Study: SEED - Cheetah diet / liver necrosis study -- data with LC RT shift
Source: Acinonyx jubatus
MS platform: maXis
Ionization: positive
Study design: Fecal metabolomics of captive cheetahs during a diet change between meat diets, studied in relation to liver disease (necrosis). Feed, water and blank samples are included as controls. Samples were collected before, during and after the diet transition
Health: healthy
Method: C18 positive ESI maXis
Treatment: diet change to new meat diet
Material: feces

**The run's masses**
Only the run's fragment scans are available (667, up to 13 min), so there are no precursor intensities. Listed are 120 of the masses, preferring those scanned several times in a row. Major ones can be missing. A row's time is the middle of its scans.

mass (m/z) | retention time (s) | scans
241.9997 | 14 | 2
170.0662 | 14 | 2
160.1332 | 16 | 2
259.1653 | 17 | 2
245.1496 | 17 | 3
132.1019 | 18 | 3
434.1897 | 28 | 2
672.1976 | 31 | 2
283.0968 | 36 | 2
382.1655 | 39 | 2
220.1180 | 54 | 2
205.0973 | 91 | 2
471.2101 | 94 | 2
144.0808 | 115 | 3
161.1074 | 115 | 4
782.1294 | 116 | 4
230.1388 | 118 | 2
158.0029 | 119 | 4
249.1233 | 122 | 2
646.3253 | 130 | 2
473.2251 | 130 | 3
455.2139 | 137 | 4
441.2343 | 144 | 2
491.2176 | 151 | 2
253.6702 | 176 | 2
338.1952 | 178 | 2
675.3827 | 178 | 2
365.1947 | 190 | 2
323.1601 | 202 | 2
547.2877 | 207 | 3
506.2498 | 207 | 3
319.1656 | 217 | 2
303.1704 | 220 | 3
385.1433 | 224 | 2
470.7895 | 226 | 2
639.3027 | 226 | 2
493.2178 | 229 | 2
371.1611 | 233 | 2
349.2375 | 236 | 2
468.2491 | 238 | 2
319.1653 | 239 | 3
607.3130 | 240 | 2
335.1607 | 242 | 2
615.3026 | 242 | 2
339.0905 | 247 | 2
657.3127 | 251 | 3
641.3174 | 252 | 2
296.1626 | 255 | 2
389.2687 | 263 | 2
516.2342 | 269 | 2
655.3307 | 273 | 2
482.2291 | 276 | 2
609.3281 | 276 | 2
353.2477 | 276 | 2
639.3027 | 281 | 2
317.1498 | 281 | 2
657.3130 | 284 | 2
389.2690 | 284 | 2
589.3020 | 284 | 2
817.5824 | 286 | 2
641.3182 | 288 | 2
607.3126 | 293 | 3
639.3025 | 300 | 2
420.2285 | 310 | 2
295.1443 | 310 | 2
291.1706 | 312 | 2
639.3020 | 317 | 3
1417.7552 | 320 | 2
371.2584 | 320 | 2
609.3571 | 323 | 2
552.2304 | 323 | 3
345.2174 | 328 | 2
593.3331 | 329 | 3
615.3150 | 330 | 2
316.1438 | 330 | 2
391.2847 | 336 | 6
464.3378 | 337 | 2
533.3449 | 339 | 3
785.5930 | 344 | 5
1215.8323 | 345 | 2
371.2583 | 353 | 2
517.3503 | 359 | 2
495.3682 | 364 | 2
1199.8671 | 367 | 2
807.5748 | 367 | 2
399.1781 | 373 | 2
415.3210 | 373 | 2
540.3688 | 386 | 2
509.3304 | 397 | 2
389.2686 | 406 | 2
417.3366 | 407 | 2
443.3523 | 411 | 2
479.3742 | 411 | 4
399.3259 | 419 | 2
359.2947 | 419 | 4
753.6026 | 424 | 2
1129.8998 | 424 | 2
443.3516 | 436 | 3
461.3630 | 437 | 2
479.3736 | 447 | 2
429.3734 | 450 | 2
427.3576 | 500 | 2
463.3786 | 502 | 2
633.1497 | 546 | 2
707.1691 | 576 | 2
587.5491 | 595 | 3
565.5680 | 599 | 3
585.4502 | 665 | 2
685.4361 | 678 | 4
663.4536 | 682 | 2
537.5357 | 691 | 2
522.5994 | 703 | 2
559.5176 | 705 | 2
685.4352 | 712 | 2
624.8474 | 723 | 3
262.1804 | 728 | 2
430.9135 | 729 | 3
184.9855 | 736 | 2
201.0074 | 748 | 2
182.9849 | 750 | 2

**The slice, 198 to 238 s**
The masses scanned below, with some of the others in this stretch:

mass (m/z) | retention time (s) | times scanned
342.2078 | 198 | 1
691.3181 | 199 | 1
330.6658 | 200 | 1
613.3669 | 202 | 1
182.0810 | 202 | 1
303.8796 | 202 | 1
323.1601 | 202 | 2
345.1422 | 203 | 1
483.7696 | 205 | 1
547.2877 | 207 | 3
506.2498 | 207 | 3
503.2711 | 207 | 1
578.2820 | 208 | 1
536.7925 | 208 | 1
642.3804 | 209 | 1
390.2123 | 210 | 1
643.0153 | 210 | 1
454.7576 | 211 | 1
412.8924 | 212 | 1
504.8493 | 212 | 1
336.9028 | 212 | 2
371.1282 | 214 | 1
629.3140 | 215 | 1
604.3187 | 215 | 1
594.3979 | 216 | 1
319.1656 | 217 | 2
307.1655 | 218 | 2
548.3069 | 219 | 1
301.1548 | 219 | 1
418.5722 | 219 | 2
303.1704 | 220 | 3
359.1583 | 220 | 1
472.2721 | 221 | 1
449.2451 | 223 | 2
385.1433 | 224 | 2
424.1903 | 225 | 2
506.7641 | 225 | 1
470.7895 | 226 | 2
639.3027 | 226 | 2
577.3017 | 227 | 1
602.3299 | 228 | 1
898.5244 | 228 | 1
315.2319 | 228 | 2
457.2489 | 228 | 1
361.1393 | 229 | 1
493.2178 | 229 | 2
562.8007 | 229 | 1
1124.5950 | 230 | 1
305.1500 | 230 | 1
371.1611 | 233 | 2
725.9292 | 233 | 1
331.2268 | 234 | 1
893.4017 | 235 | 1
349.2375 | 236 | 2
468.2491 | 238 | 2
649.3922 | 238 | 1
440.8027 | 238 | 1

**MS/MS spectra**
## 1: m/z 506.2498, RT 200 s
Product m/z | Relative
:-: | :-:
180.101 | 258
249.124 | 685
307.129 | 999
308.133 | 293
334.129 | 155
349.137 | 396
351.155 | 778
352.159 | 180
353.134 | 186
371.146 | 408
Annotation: Not annotated.

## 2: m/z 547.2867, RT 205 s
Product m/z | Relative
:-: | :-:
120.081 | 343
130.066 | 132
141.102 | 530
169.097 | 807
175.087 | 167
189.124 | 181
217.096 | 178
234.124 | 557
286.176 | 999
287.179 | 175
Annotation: Ion C26H39N6O7+, likely [M+H]+ of C26H38N6O7; structure open. Confidence 0.99. Class: Polypeptides.
Structure candidates for C26H38N6O7 [M+H]+, most likely first: CC(NC(=O)C1CCCN1C(=O)C(Cc1ccccc1)NC(=O)C(N)CC(N)=O)C(=O)NC(C(=O)O)C(C)C (in silico) (0.23); not listed (0.77)

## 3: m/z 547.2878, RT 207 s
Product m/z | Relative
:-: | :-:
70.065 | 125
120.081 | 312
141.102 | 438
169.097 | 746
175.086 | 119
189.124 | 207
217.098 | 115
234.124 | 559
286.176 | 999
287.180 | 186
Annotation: Ion C26H39N6O7+, likely [M+H]+ of C26H38N6O7; structure open. Confidence 0.99. Class: Polypeptides.
Structure candidates for C26H38N6O7 [M+H]+, most likely first: CC(NC(=O)C1CCCN1C(=O)C(Cc1ccccc1)NC(=O)C(N)CC(N)=O)C(=O)NC(C(=O)O)C(C)C (in silico) (0.23); not listed (0.77)

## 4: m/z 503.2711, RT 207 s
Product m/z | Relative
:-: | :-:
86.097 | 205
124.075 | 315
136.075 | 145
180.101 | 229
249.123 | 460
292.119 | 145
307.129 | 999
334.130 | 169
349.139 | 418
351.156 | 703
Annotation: Ion formula C22H39N4O9+; adduct and structure open. A better scan would help confirm this.

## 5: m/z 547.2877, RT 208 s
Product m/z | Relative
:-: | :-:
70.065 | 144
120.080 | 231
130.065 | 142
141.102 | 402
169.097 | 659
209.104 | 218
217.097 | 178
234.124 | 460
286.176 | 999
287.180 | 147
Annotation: Ion C26H39N6O7+, likely [M+H]+ of C26H38N6O7; structure open. Confidence 0.96. Class: Polypeptides.
Structure candidates for C26H38N6O7 [M+H]+, most likely first: CC(NC(=O)C1CCCN1C(=O)C(Cc1ccccc1)NC(=O)C(N)CC(N)=O)C(=O)NC(C(=O)O)C(C)C (in silico) (0.23); not listed (0.77)

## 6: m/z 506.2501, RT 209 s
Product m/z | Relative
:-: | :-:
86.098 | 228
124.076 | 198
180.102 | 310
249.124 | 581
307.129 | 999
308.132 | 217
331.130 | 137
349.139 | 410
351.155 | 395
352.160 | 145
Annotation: Tentative composition C25H36N3O8+. This ion alone may not settle the call. Confidence 0.52.

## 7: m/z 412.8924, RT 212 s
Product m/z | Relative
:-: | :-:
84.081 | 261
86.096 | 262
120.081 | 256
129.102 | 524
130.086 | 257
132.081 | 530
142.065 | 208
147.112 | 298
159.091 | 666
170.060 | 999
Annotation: Low-mass fragments fit 132.081 C9H10N+, 129.102 C6H13N2O+, 120.081 C8H10N+, 86.096 C5H12N+, 84.081 C5H10N+. Commonly read as 120.081 (phenylalanine immonium), 86.096 (leucine or isoleucine immonium), 84.081 (lysine or pipecolate immonium), though other structures fit.

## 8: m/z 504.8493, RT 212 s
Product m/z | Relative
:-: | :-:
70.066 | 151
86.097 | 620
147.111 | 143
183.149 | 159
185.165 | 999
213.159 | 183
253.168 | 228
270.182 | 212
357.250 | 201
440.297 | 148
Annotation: Low-mass fragments fit 86.097 C5H12N+. Commonly read as 86.097 (leucine or isoleucine immonium), though other structures fit.

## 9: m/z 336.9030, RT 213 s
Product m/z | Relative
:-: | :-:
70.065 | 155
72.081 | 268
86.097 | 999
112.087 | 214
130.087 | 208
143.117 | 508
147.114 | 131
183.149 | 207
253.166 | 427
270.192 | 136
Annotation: Low-mass fragments fit 112.087 C5H10N3+, 86.097 C5H12N+, 72.081 C4H10N+, 70.065 C4H8N+. Commonly read as 86.097 (leucine or isoleucine immonium), 70.065 (proline immonium), though other structures fit.

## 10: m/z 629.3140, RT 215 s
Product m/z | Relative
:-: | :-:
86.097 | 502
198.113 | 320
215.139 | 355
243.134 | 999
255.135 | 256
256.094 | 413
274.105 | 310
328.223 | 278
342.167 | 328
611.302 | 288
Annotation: Ion C27H45N6O11+, likely [M+H]+ of C27H44N6O11; structure open. Confidence 0.96.

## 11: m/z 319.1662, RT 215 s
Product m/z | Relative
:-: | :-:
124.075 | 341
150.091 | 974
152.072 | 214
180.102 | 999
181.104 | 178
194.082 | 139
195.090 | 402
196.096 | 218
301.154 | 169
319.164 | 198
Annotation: Tentative composition C17H23N2O4+. Confidence 0.74.

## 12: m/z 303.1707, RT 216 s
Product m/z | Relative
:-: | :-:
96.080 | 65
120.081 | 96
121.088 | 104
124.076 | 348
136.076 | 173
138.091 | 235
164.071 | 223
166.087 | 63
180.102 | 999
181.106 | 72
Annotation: Tentative composition C17H23N2O3+. Confidence 0.53.

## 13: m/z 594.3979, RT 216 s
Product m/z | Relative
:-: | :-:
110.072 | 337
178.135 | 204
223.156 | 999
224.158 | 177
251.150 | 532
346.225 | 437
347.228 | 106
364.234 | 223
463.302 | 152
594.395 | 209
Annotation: Ion C29H52N7O6+, likely [M+H]+ of C29H51N7O6; structure open. Confidence 0.92.

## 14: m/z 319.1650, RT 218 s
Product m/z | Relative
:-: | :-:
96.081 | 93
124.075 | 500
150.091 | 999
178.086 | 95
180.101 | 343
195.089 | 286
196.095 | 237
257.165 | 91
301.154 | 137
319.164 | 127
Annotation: Tentative composition C17H23N2O4+. Confidence 0.53.

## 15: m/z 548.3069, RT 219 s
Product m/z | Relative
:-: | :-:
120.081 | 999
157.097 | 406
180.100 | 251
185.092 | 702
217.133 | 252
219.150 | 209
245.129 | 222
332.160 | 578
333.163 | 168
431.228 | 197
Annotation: Ion C27H42N5O7+, likely [M+H]+ of C27H41N5O7; structure open. Confidence 0.96. Class: Polypeptides.
Structure candidates for C27H41N5O7 [M+H]+, most likely first: CC(C)C(NC(=O)C(NC(=O)C(Cc1ccccc1)NC(=O)C1CCCN1C(=O)C(N)CO)C(C)C)C(=O)O (in silico) (0.16); not listed (0.84)

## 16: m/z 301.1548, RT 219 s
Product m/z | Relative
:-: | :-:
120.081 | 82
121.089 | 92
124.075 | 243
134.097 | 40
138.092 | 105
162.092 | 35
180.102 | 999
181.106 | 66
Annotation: Ion formula C17H21N2O3+; adduct and structure open. Confidence 0.98.

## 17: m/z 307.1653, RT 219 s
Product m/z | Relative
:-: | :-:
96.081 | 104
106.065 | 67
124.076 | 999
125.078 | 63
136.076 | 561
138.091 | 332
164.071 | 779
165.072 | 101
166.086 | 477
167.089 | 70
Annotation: Ion formula C16H23N2O4+; adduct and structure open. A better scan would help confirm this. Confidence 0.94.

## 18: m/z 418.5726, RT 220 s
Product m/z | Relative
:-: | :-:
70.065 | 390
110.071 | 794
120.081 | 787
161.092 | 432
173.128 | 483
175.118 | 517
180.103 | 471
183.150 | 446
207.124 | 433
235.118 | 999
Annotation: Low-mass fragments fit 173.128 C8H17N2O2+, 161.092 C6H13N2O3+, 120.081 C8H10N+, 110.071 C5H8N3+, 70.065 C4H8N+. Commonly read as 120.081 (phenylalanine immonium), 110.071 (histidine immonium), 70.065 (proline immonium), though other structures fit.

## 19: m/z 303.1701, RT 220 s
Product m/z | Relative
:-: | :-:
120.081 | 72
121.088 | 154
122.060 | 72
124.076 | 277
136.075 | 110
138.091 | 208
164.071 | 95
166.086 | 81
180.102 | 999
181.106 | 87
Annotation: Tentative composition C17H23N2O3+. Confidence 0.53.

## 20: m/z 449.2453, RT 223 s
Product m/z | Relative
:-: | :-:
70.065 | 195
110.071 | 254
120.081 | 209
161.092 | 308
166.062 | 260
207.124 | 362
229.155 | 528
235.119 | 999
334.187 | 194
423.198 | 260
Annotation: Likely magnesium adduct ion: MgC17H37N4O8+. Confidence 0.81.

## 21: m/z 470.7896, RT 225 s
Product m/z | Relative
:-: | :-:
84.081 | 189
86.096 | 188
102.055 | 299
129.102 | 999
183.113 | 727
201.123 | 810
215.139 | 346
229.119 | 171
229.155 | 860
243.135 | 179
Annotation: Low-mass fragments fit 129.102 C6H13N2O+, 102.055 C4H8NO2+, 86.096 C5H12N+, 84.081 C5H10N+. Commonly read as 86.096 (leucine or isoleucine immonium), 84.081 (lysine or pipecolate immonium), though other structures fit.

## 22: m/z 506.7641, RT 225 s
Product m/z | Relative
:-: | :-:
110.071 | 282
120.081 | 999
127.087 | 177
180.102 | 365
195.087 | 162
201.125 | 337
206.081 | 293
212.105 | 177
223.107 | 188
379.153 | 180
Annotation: Low-mass fragments fit 127.087 C6H11N2O+, 120.081 C8H10N+. Commonly read as 120.081 (phenylalanine immonium), though other structures fit.

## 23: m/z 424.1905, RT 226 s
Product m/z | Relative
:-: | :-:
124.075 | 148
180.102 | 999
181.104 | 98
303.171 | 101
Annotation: Low-mass fragments fit 124.075 C7H10NO+. Formula candidates: C20H30N3O5S+ 0.53. Top candidate: [M+H]+ of C20H29N3O5S.

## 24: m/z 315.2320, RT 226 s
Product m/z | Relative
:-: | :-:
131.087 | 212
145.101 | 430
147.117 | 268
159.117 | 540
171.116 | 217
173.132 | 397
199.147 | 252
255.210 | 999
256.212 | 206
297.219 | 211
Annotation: Ion formula C21H31O2+; adduct and structure open. Confidence 1.00. Class: Steroids and steroid derivatives.

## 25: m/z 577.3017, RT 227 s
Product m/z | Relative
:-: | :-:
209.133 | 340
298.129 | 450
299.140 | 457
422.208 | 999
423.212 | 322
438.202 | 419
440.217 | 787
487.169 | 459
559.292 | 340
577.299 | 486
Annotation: Precursor loses H2O to 559.292.

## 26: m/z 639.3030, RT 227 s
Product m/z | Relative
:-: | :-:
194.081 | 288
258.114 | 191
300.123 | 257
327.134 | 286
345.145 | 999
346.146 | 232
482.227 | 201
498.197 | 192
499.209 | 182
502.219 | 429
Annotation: Precursor ion composition C23H49FN4O13P+; no structure assigned.

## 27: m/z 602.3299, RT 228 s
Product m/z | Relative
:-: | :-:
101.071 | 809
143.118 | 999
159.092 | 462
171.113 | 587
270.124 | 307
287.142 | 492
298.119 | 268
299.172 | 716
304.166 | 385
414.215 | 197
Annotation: Ion C29H44N7O7+, likely [M+H]+ of C29H43N7O7; structure open. Confidence 0.98.
Structure candidates for C29H43N7O7 [M+H]+, most likely first: CC(C)CC(NC(=O)CN)C(=O)NC(CCC(N)=O)C(=O)NC(Cc1c[nH]c2ccccc12)C(=O)NC(C(=O)O)C(C)C (in silico) (0.07); CCC(C)C(NC(=O)CN)C(=O)NC(CCC(N)=O)C(=O)NC(Cc1c[nH]c2ccccc12)C(=O)NC(C(=O)O)C(C)C (in silico) (0.05); not listed (0.88)

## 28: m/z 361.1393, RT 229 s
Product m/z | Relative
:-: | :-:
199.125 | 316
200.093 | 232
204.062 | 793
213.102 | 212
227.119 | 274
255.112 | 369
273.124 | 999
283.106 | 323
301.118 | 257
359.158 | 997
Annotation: Precursor loses C2H4O2 to 301.118. Tentative composition C18H21N2O6+.

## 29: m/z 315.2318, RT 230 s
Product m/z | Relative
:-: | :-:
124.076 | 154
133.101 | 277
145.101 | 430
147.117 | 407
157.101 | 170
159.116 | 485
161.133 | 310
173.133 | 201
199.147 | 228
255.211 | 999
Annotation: Ion formula C21H31O2+; adduct and structure open. Confidence 1.00. Class: Steroids and steroid derivatives.

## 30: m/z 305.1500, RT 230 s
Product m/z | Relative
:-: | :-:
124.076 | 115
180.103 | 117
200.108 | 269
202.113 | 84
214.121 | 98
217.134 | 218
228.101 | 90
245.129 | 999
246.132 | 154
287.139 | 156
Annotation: Ion C16H21N2O4+, likely [M+H]+ of C16H20N2O4; structure open. Confidence 0.97. Class: Pyrrolines.
Structure candidates for C16H20N2O4 [M+H]+, most likely first: CCC1=C(C=C2NC(=O)C(CCC(=O)O)=C2C)NC(=O)C1C (0.20); CCC1C(=O)NC(C=C2NC(=O)C(CCC(=O)O)=C2C)=C1C (0.17); not listed (0.63)

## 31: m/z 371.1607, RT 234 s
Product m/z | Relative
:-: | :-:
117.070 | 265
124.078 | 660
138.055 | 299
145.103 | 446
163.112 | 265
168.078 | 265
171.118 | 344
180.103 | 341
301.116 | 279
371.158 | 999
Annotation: Tentative composition C15H28N2NaO5S+. A better scan would help confirm this. Confidence 0.70.

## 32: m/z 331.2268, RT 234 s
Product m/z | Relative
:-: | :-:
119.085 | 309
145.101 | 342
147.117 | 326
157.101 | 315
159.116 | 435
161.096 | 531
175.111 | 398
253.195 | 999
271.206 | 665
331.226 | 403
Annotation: Ion formula C21H31O3+; adduct and structure open. Confidence 1.00.

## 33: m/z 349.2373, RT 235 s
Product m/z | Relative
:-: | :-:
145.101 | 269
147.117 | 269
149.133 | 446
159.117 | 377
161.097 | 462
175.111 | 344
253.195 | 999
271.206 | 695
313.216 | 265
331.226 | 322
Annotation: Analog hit: ALFADOLONE (aDOLONE) ACETATE, BP STANDARD | CC(=O)OCC(=O)C1CCC2C3CCC4CC(O)CCC4(C)C3C(=O)CC12C | [M+H]+ | delta -42.0106 | -C2H2O. 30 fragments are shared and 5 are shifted. Ion C21H33O4+, neutral C21H32O4. The formula is firmer than the structure.

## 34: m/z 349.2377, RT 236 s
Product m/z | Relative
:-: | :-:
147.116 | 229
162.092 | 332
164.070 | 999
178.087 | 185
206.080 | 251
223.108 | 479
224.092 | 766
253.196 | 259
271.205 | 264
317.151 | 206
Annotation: Ion C21H33O4+, likely [M+H]+ of C21H32O4; structure open. Some main peaks are unassigned, so the spectrum may be mixed.

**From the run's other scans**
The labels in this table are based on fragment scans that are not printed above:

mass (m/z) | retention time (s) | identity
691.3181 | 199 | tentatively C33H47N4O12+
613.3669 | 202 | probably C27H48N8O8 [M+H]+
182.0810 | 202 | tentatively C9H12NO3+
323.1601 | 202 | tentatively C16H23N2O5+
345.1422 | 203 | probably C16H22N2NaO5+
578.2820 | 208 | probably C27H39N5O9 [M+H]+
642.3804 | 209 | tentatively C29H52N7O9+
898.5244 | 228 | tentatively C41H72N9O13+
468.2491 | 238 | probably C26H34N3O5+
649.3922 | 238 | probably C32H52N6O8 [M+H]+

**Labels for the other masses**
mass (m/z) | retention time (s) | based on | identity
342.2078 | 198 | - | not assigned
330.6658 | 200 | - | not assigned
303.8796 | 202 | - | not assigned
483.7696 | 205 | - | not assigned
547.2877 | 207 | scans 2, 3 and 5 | probably C26H38N6O7 [M+H]+
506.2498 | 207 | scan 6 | tentatively C25H36N3O8+
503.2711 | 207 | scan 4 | probably C22H39N4O9+
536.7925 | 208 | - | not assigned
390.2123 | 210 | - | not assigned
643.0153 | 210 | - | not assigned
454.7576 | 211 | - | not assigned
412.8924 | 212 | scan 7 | not assigned
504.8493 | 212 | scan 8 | not assigned
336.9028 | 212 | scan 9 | not assigned
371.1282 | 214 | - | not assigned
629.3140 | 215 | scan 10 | probably C27H44N6O11 [M+H]+
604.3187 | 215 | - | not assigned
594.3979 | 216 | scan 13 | probably C29H51N7O6 [M+H]+
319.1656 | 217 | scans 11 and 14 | tentatively C17H23N2O4+
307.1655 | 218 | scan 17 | probably C16H23N2O4+
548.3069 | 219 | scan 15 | probably C27H41N5O7 [M+H]+
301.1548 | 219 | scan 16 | C17H21N2O3+
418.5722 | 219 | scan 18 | not assigned
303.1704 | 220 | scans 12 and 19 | tentatively C17H23N2O3+
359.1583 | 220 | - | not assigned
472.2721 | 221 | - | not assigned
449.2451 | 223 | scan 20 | probably a magnesium adduct ion
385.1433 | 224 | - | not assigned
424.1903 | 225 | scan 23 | not assigned
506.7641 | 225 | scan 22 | not assigned
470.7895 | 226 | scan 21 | not assigned
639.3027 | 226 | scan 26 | C23H49FN4O13P+
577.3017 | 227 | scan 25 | not assigned
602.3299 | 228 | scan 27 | probably C29H43N7O7 [M+H]+
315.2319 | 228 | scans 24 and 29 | C21H31O2+
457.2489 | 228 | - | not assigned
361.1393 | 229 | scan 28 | tentatively C18H21N2O6+
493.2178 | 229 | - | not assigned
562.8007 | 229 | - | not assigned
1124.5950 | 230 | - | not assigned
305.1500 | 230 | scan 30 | probably C16H20N2O4 [M+H]+
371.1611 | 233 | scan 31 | tentatively C15H28N2NaO5S+
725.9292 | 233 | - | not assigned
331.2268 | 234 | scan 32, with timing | probably [M+H-H2O]+ of the molecule that gives 349.2375 (C21H32O4)
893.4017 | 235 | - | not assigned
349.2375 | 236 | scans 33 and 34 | probably C21H32O4 [M+H]+
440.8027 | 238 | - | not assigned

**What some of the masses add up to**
- At 236 s, 2 masses probably come from one molecule, C21H32O4: 349.2375 [M+H]+ and 331.2268 [M+H-H2O]+.